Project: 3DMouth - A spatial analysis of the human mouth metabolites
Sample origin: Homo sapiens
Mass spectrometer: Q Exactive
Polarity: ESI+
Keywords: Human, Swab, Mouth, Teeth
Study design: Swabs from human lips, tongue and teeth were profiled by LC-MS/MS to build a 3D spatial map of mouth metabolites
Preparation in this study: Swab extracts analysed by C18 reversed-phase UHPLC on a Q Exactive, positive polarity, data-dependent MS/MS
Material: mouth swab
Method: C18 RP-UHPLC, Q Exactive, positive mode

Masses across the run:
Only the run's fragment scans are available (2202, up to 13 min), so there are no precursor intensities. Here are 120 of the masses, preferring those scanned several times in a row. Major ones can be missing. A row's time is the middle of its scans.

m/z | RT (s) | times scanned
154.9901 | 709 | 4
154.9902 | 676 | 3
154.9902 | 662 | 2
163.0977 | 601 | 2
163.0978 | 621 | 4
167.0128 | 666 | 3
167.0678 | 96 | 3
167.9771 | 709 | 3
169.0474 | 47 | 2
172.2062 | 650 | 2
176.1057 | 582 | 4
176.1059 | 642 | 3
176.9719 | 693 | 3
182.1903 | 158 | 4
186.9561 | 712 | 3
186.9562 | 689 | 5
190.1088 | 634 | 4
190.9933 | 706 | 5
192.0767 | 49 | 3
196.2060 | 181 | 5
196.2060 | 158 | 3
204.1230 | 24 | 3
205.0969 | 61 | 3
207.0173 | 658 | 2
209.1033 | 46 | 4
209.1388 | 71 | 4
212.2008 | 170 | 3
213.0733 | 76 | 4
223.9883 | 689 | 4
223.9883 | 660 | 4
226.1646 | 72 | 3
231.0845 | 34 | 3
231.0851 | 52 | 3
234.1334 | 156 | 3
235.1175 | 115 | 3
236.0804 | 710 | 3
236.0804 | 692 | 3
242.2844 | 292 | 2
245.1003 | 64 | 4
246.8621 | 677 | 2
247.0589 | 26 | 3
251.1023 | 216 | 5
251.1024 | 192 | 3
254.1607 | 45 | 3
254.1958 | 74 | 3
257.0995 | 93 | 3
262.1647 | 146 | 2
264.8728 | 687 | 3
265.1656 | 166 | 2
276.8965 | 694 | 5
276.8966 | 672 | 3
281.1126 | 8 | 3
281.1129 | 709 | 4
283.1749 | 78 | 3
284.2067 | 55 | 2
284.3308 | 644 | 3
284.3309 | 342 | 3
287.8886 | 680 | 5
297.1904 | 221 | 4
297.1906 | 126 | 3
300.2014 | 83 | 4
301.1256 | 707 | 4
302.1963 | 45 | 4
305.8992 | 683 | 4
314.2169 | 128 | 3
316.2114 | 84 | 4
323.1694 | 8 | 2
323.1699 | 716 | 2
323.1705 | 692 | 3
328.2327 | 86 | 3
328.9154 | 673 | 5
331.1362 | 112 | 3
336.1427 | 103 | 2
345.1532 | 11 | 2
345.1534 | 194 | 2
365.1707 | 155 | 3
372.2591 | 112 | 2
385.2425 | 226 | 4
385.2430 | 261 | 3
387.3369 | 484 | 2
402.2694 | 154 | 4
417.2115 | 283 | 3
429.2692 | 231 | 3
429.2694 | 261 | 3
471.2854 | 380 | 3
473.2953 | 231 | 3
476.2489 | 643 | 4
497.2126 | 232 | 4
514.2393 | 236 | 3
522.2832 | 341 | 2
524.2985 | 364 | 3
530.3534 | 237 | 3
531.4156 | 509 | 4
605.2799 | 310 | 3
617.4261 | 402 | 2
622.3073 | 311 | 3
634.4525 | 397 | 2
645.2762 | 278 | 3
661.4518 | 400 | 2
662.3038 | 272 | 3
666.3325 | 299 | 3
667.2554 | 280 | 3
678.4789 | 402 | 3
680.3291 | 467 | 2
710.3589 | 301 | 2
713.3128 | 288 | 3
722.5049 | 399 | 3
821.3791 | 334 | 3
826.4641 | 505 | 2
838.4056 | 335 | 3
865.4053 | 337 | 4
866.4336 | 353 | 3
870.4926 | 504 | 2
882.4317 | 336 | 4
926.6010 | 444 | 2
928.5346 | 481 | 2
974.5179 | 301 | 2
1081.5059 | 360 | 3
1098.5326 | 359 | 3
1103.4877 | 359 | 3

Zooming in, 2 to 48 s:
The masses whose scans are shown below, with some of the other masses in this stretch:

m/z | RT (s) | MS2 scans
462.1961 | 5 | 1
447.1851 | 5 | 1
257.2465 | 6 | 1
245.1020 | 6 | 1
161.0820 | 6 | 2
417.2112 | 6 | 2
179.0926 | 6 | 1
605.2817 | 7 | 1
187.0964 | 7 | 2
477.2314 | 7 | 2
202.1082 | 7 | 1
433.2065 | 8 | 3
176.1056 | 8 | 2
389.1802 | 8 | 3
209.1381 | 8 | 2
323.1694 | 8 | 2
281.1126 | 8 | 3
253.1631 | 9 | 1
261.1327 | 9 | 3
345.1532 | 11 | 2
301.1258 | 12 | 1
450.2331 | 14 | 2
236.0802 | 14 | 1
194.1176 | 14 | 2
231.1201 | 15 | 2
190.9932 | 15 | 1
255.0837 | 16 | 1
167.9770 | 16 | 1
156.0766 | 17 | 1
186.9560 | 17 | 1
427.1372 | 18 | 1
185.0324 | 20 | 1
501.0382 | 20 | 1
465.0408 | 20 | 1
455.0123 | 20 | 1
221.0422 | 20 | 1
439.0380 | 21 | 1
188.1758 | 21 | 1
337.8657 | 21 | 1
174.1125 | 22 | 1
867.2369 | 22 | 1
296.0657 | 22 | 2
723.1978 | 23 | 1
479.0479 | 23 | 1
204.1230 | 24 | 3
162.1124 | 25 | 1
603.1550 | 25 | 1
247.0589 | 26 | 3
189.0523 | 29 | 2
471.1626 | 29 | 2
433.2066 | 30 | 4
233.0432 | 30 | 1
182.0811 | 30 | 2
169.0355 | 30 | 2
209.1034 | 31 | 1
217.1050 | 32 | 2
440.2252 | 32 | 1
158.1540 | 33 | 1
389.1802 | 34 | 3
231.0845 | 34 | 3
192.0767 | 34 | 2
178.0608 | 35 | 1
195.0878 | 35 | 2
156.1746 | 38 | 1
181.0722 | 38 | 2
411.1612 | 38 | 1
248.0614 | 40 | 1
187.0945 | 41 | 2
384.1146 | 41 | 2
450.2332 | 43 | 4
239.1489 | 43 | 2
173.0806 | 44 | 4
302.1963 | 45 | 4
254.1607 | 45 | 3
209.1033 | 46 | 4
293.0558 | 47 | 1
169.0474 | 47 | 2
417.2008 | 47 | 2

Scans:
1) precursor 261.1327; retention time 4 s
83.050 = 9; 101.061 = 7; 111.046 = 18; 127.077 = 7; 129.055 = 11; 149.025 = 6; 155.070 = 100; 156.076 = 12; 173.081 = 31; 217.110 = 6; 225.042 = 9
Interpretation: Reads as magnesium adduct ion (MgC12H19N3O2+).

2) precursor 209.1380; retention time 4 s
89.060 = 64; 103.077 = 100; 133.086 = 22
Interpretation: Ion formula C9H21O5+; adduct and structure open. A better scan would help confirm this. Some main peaks are unassigned, so the spectrum may be mixed.

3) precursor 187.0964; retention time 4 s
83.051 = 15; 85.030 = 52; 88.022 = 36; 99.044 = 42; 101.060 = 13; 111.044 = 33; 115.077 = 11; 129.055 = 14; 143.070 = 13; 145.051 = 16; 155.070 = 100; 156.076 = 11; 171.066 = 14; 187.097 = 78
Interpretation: Likely inorganic or metal-containing ion. A better scan would help confirm this.

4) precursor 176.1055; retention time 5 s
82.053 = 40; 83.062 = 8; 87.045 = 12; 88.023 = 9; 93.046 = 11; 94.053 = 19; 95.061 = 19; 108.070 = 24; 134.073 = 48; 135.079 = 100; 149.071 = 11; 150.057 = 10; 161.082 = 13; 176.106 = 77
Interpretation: Small ions: 87.045 C4H7O2+.

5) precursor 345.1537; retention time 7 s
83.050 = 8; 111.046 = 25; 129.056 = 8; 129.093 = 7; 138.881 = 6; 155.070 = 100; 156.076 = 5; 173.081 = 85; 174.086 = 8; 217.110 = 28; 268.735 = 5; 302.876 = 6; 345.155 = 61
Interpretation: Best ion formula, uncertain: C16H25O8+. May be an in-source fragment.

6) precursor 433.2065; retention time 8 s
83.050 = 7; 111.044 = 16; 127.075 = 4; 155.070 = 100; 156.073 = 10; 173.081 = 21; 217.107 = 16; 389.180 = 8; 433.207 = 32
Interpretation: [M+H]+ of C20H32O10; best candidate, uncertain: 1,4,7,14,17,20-hexaoxacyclohexacosane-8,13,21,26-tetrone, O=C1CCCCC(=O)OCCOCCOC(=O)CCCCC(=O)OCCOCCO1. Likely class: Carboxylic acids and derivatives.
Possible structures for C20H32O10 [M+H]+ (probability): 1,4,7,14,17,20-hexaoxacyclohexacosane-8,13,21,26-tetrone, O=C1CCCCC(=O)OCCOCCOC(=O)CCCCC(=O)OCCOCCO1 0.67; something else 0.33

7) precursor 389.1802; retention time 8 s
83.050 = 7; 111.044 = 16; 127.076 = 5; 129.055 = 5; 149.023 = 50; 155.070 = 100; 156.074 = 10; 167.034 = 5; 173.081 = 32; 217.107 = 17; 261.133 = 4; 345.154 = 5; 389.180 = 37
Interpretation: [M+H]+ of C18H28O9; best candidate, uncertain: 1,4,7,14,17-pentaoxacyclotricosane-8,13,18,23-tetrone, O=C1CCCCC(=O)OCCOC(=O)CCCCC(=O)OCCOCCO1.
Possible structures for C18H28O9 [M+H]+ (probability): 1,4,7,14,17-pentaoxacyclotricosane-8,13,18,23-tetrone, O=C1CCCCC(=O)OCCOC(=O)CCCCC(=O)OCCOCCO1 0.65; something else 0.35

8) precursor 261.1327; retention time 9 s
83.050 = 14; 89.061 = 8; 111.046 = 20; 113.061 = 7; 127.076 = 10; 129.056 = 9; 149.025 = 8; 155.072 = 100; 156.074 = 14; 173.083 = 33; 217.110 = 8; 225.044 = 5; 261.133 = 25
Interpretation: Reads as magnesium adduct ion (MgC12H19N3O2+).

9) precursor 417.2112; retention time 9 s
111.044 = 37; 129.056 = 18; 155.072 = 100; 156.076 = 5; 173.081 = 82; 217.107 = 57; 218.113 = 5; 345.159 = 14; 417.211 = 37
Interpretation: Likely formula C20H32O9 ([M+H]+, ion C20H33O9+).
Possible structures for C20H32O9 [M+H]+ (probability): O=C1CCCCC(=O)OCCOCCOC(=O)CCCCC(=O)OCCCCO1 (in silico) 0.12; CC1CCOC(=O)CCCCC(=O)OCCOCCOC(=O)CCCCC(=O)O1 (in silico) 0.03; something else 0.85

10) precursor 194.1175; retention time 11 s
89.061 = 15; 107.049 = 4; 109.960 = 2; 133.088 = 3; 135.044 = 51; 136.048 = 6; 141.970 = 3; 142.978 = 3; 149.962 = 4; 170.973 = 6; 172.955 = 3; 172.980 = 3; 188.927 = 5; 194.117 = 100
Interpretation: Losses from the precursor: C3H9N to 135.044. Ion formula C11H16NO2+; adduct and structure open. A better scan would help confirm this.

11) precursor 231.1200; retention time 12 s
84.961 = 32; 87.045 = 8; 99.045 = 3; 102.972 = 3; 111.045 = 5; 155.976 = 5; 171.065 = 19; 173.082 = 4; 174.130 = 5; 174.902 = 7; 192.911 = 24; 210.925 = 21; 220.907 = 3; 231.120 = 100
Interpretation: Best ion formula, uncertain: C9H20NaO5+. A better scan would help confirm this.

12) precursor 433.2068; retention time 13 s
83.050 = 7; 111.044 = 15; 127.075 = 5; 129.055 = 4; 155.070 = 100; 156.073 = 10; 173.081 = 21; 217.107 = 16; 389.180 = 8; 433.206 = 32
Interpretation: [M+H]+ of C20H32O10; best candidate, uncertain: 1,4,7,14,17,20-hexaoxacyclohexacosane-8,13,21,26-tetrone, O=C1CCCCC(=O)OCCOCCOC(=O)CCCCC(=O)OCCOCCO1. Likely class: Carboxylic acids and derivatives.
Possible structures for C20H32O10 [M+H]+ (probability): 1,4,7,14,17,20-hexaoxacyclohexacosane-8,13,21,26-tetrone, O=C1CCCCC(=O)OCCOCCOC(=O)CCCCC(=O)OCCOCCO1 0.67; something else 0.33

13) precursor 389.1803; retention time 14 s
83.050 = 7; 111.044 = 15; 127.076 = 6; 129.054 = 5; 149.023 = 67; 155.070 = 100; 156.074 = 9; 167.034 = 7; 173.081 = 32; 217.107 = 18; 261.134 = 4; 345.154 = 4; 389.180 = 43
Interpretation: [M+H]+ of C18H28O9; best candidate, uncertain: 1,4,7,14,17-pentaoxacyclotricosane-8,13,18,23-tetrone, O=C1CCCCC(=O)OCCOC(=O)CCCCC(=O)OCCOCCO1.
Possible structures for C18H28O9 [M+H]+ (probability): 1,4,7,14,17-pentaoxacyclotricosane-8,13,18,23-tetrone, O=C1CCCCC(=O)OCCOC(=O)CCCCC(=O)OCCOCCO1 0.65; something else 0.35

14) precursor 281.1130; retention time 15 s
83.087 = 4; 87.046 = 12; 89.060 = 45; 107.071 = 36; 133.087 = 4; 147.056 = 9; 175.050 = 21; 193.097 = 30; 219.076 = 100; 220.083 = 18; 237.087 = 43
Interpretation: Best ion formula, uncertain: C13H17N2O5+. A better scan would help confirm this.
Possible structures for C13H18N2O6 [M+H-H2O]+ (probability): Cc1ccc(NC(=O)OCCO)cc1NC(=O)OCCO 0.21; something else 0.79

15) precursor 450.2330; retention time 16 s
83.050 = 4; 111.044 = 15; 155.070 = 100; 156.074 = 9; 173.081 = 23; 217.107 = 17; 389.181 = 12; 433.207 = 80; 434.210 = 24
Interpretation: Losses from the precursor: NH3 to 433.207. [M+NH4]+ of C20H32O10, probably 1,4,7,14,17,20-hexaoxacyclohexacosane-8,13,21,26-tetrone, O=C1CCCCC(=O)OCCOCCOC(=O)CCCCC(=O)OCCOCCO1. Likely class: Carboxylic acids and derivatives.
Possible structures for C20H32O10 [M+NH4]+ (probability): 1,4,7,14,17,20-hexaoxacyclohexacosane-8,13,21,26-tetrone, O=C1CCCCC(=O)OCCOCCOC(=O)CCCCC(=O)OCCOCCO1 0.74; something else 0.26

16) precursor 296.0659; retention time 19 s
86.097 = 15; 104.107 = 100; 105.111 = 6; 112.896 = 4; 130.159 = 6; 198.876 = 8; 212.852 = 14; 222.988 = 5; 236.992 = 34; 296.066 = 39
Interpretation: Losses from the precursor: C3H9N to 236.992. [M+K]+ of C8H20NO6P, probably Glycero-3-phosphocholine, C[N+](C)(C)CCOP(=O)([O-])OCC(O)CO. Likely class: Glycerophospholipids.
Possible structures for C8H20NO6P [M+K]+ (probability): Glycero-3-phosphocholine, C[N+](C)(C)CCOP(=O)([O-])OCC(O)CO 0.75; something else 0.25

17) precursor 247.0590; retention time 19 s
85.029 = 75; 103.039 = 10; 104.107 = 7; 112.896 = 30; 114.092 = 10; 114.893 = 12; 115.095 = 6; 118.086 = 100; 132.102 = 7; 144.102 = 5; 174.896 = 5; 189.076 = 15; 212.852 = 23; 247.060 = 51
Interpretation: Small ions: 118.086 C5H12NO2+, 114.092 C6H12NO+, 103.039 C4H7O3+, 85.029 C4H5O2+. Tentative formulas, best first: C7H12N4O4P+ 0.14.

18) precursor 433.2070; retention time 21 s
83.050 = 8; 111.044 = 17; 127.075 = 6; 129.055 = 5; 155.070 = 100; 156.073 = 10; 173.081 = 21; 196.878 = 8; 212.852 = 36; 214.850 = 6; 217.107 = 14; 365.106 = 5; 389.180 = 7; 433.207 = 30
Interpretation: [M+H]+ of C20H32O10; best candidate, uncertain: 1,4,7,14,17,20-hexaoxacyclohexacosane-8,13,21,26-tetrone, O=C1CCCCC(=O)OCCOCCOC(=O)CCCCC(=O)OCCOCCO1. Likely class: Carboxylic acids and derivatives.
Possible structures for C20H32O10 [M+H]+ (probability): 1,4,7,14,17,20-hexaoxacyclohexacosane-8,13,21,26-tetrone, O=C1CCCCC(=O)OCCOCCOC(=O)CCCCC(=O)OCCOCCO1 0.64; something else 0.36

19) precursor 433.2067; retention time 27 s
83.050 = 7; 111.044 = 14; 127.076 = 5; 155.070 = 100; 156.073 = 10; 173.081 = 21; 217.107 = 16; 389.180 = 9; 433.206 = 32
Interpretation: [M+H]+ of C20H32O10; best candidate, uncertain: 1,4,7,14,17,20-hexaoxacyclohexacosane-8,13,21,26-tetrone, O=C1CCCCC(=O)OCCOCCOC(=O)CCCCC(=O)OCCOCCO1. Likely class: Carboxylic acids and derivatives.
Possible structures for C20H32O10 [M+H]+ (probability): 1,4,7,14,17,20-hexaoxacyclohexacosane-8,13,21,26-tetrone, O=C1CCCCC(=O)OCCOCCOC(=O)CCCCC(=O)OCCOCCO1 0.67; something else 0.33

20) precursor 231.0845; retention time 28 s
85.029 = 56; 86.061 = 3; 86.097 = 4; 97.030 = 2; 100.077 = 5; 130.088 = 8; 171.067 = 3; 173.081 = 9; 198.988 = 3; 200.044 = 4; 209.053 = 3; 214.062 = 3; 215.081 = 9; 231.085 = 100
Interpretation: Best ion formula, uncertain: C9H12N4NaO2+. Another ion of the same compound would help confirm this.

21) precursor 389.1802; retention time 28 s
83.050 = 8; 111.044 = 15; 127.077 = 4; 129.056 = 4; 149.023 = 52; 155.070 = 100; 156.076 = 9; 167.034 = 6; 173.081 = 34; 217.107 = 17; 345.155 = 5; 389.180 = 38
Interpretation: [M+H]+ of C18H28O9; best candidate, uncertain: 1,4,7,14,17-pentaoxacyclotricosane-8,13,18,23-tetrone, O=C1CCCCC(=O)OCCOC(=O)CCCCC(=O)OCCOCCO1.
Possible structures for C18H28O9 [M+H]+ (probability): 1,4,7,14,17-pentaoxacyclotricosane-8,13,18,23-tetrone, O=C1CCCCC(=O)OCCOC(=O)CCCCC(=O)OCCOCCO1 0.65; something else 0.35

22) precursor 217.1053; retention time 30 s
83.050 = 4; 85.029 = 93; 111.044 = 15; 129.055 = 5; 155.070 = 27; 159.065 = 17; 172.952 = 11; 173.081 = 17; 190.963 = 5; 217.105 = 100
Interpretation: Small ions: 111.044 C6H7O2+.

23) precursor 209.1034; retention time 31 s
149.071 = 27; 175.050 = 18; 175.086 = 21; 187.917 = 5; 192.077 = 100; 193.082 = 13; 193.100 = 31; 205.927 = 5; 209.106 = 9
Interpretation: Losses from the precursor: NH3 to 192.077. Likely formula C9H12N4O2 ([M+H]+, ion C9H13N4O2+).
Possible structures for C9H12N4O2 [M+H]+ (probability): [3-(carbamoylamino)-4-methylphenyl]urea, Cc1ccc(NC(N)=O)cc1NC(N)=O 0.41; [3-(carbamoylamino)-2-methylphenyl]urea, Cc1c(NC(N)=O)cccc1NC(N)=O 0.03; something else 0.56

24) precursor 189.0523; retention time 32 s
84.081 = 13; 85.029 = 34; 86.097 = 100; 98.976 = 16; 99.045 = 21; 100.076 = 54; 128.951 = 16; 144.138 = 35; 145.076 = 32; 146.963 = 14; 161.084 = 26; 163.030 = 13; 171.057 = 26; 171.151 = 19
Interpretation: Small ions: 100.076 C5H10NO+, 99.045 C5H7O2+, 85.029 C4H5O2+.

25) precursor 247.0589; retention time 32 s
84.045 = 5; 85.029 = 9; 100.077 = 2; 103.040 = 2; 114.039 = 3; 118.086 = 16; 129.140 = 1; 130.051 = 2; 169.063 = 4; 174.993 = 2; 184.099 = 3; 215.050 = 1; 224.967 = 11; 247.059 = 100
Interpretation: Comes out with scan 23, and together they fit one molecule, C9H12N4O2, as [M+H]+ there and [M+K]+ here. So this ion is probably C9H12KN4O2+.

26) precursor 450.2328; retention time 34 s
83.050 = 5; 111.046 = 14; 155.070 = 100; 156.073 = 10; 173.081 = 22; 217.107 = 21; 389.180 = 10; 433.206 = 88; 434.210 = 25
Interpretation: Losses from the precursor: NH3 to 433.206. [M+NH4]+ of C20H32O10, probably 1,4,7,14,17,20-hexaoxacyclohexacosane-8,13,21,26-tetrone, O=C1CCCCC(=O)OCCOCCOC(=O)CCCCC(=O)OCCOCCO1. Likely class: Carboxylic acids and derivatives.
Possible structures for C20H32O10 [M+NH4]+ (probability): 1,4,7,14,17,20-hexaoxacyclohexacosane-8,13,21,26-tetrone, O=C1CCCCC(=O)OCCOCCOC(=O)CCCCC(=O)OCCOCCO1 0.74; something else 0.26

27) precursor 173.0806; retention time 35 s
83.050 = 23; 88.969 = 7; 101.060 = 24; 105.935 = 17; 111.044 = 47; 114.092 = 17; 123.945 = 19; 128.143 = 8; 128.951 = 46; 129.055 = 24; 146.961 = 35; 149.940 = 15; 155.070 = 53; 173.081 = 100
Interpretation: Ion formula C8H13O4+; adduct and structure open.

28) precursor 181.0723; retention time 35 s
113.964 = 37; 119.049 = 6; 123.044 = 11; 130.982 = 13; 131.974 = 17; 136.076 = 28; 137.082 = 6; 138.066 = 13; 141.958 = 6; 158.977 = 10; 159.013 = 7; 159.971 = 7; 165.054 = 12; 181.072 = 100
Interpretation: Losses from the precursor: HNCO to 138.066. Likely formula C7H8N4O2 ([M+H]+, ion C7H9N4O2+).

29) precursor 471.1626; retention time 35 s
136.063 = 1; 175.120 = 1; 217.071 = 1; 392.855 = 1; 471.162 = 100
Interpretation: Ion formula C20H32KO10+; adduct and structure open. Another ion of the same compound would help confirm this.

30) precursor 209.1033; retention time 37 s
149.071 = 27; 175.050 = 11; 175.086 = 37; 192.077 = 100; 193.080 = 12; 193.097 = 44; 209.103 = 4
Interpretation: Losses from the precursor: NH3 to 192.077. Likely formula C9H12N4O2 ([M+H]+, ion C9H13N4O2+).
Possible structures for C9H12N4O2 [M+H]+ (probability): [3-(carbamoylamino)-4-methylphenyl]urea, Cc1ccc(NC(N)=O)cc1NC(N)=O 0.41; [3-(carbamoylamino)-2-methylphenyl]urea, Cc1c(NC(N)=O)cccc1NC(N)=O 0.03; something else 0.56

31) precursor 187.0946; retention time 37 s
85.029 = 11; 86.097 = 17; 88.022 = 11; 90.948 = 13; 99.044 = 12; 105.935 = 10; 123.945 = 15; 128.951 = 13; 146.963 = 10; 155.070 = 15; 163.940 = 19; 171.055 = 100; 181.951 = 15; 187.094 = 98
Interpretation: Likely inorganic or metal-containing ion. A better scan would help confirm this.

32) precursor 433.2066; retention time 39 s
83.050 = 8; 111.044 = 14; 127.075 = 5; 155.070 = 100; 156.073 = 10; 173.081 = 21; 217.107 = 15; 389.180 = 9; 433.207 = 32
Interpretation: [M+H]+ of C20H32O10; best candidate, uncertain: 1,4,7,14,17,20-hexaoxacyclohexacosane-8,13,21,26-tetrone, O=C1CCCCC(=O)OCCOCCOC(=O)CCCCC(=O)OCCOCCO1. Likely class: Carboxylic acids and derivatives.
Possible structures for C20H32O10 [M+H]+ (probability): 1,4,7,14,17,20-hexaoxacyclohexacosane-8,13,21,26-tetrone, O=C1CCCCC(=O)OCCOCCOC(=O)CCCCC(=O)OCCOCCO1 0.67; something else 0.33

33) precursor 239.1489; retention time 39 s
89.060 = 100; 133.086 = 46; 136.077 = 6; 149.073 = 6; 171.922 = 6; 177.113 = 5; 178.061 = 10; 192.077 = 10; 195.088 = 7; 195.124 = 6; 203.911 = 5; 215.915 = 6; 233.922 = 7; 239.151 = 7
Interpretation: Tentatively pentaethylene glycol, OCCOCCOCCOCCOCCO or a related isomer (C10H22O6, [M+H]+). Likely class: Organooxygen compounds.
Possible structures for C10H22O6 [M+H]+ (probability): pentaethylene glycol, OCCOCCOCCOCCOCCO 0.48; something else 0.52

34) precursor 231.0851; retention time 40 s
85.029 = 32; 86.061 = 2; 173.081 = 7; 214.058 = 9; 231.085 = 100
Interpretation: Elutes with scan 23, and together they fit one molecule, C9H12N4O2, as [M+H]+ there and [M+Na]+ here. The ion is then C9H12N4NaO2+.

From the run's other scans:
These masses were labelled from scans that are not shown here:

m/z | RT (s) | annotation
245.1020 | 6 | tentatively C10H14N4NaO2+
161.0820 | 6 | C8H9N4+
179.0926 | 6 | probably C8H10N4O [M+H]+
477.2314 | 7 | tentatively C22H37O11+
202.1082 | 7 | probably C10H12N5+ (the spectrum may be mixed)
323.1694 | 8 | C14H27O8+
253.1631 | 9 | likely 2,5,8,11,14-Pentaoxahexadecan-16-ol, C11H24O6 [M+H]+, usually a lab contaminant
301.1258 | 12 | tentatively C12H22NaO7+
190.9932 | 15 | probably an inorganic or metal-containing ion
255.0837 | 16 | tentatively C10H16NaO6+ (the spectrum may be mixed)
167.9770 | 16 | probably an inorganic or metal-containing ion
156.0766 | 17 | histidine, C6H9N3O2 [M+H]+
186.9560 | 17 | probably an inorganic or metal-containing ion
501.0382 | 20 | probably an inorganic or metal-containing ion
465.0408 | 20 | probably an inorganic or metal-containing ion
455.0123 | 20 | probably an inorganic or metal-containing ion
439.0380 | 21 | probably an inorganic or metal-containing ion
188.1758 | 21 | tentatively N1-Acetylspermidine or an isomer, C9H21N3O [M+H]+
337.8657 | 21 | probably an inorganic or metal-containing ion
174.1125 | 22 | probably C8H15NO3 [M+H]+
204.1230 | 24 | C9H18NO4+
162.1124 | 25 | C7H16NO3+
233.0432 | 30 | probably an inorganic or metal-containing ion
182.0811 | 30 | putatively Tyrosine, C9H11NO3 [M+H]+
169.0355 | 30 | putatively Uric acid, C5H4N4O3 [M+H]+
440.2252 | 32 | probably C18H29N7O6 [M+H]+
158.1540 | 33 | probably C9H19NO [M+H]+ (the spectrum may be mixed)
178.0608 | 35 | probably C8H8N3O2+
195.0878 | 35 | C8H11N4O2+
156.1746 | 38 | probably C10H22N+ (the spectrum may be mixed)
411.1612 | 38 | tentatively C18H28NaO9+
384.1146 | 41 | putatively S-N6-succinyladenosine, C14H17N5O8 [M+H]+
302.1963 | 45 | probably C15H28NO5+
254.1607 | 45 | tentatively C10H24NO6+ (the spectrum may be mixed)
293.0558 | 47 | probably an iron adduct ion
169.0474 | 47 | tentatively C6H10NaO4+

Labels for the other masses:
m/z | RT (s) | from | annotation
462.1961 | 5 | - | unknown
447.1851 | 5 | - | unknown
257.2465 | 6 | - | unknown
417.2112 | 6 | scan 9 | probably C20H32O9 [M+H]+
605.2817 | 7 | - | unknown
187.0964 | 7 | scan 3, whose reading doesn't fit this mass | unknown
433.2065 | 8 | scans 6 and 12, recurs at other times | tentatively 1,4,7,14,17,20-hexaoxacyclohexacosane-8,13,21,26-tetrone, C20H32O10 [M+H]+, usually a lab contaminant (perhaps background, or a peak's tail)
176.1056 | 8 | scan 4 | unknown
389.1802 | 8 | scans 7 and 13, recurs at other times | tentatively 1,4,7,14,17-pentaoxacyclotricosane-8,13,18,23-tetrone, C18H28O9 [M+H]+, usually a lab contaminant (perhaps background, or a peak's tail)
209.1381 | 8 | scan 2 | probably C9H21O5+ (the spectrum may be mixed)
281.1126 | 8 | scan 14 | tentatively C13H17N2O5+
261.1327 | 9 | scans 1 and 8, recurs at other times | probably a magnesium adduct ion (perhaps background, or a peak's tail)
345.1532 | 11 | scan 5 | tentatively C16H25O8+
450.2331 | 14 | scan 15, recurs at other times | likely 1,4,7,14,17,20-hexaoxacyclohexacosane-8,13,21,26-tetrone, C20H32O10 [M+NH4]+, usually a lab contaminant (perhaps background, or a peak's tail)
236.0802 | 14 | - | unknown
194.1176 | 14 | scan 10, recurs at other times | probably C11H16NO2+ (perhaps background, or a peak's tail)
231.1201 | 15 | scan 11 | tentatively C9H20NaO5+
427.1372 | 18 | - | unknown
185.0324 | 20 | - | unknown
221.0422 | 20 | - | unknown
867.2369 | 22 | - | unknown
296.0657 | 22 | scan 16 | likely Glycero-3-phosphocholine, C8H20NO6P [M+K]+
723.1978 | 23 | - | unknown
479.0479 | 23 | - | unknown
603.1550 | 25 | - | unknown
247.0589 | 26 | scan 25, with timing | probably [M+K]+ of the molecule that gives 209.1034 (C9H12N4O2)
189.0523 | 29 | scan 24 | unknown
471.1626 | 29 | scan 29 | probably C20H32KO10+
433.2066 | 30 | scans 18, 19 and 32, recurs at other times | tentatively 1,4,7,14,17,20-hexaoxacyclohexacosane-8,13,21,26-tetrone, C20H32O10 [M+H]+, usually a lab contaminant (perhaps background, or a peak's tail)
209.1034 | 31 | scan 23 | probably C9H12N4O2 [M+H]+
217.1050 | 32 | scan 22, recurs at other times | unknown (perhaps background, or a peak's tail)
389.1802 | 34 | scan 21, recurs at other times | tentatively 1,4,7,14,17-pentaoxacyclotricosane-8,13,18,23-tetrone, C18H28O9 [M+H]+, usually a lab contaminant (perhaps background, or a peak's tail)
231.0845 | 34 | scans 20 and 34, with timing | probably [M+Na]+ of the molecule that gives 209.1034 (C9H12N4O2)
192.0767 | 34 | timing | probably [M+H-NH3]+ of the molecule that gives 209.1034 (C9H12N4O2)
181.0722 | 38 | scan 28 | probably C7H8N4O2 [M+H]+
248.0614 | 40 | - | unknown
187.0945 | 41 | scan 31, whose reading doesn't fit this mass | unknown
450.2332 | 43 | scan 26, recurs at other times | likely 1,4,7,14,17,20-hexaoxacyclohexacosane-8,13,21,26-tetrone, C20H32O10 [M+NH4]+, usually a lab contaminant (perhaps background, or a peak's tail)
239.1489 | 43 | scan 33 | tentatively pentaethylene glycol or an isomer, C10H22O6 [M+H]+, usually a lab contaminant
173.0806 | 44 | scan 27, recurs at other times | probably C8H13O4+ (perhaps background, or a peak's tail)
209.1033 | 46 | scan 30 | probably C9H12N4O2 [M+H]+
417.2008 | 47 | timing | probably [2M+H]+ of the molecule that gives 209.1033 (C9H12N4O2)

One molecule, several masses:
- At 31 s, 4 masses probably come from one molecule, C9H12N4O2: 209.1034 [M+H]+, 231.0845 [M+Na]+, 247.0589 [M+K]+ and 192.0767 [M+H-NH3]+.
- At 46 s, 2 masses probably come from one molecule, C9H12N4O2: 209.1033 [M+H]+ and 417.2008 [2M+H]+.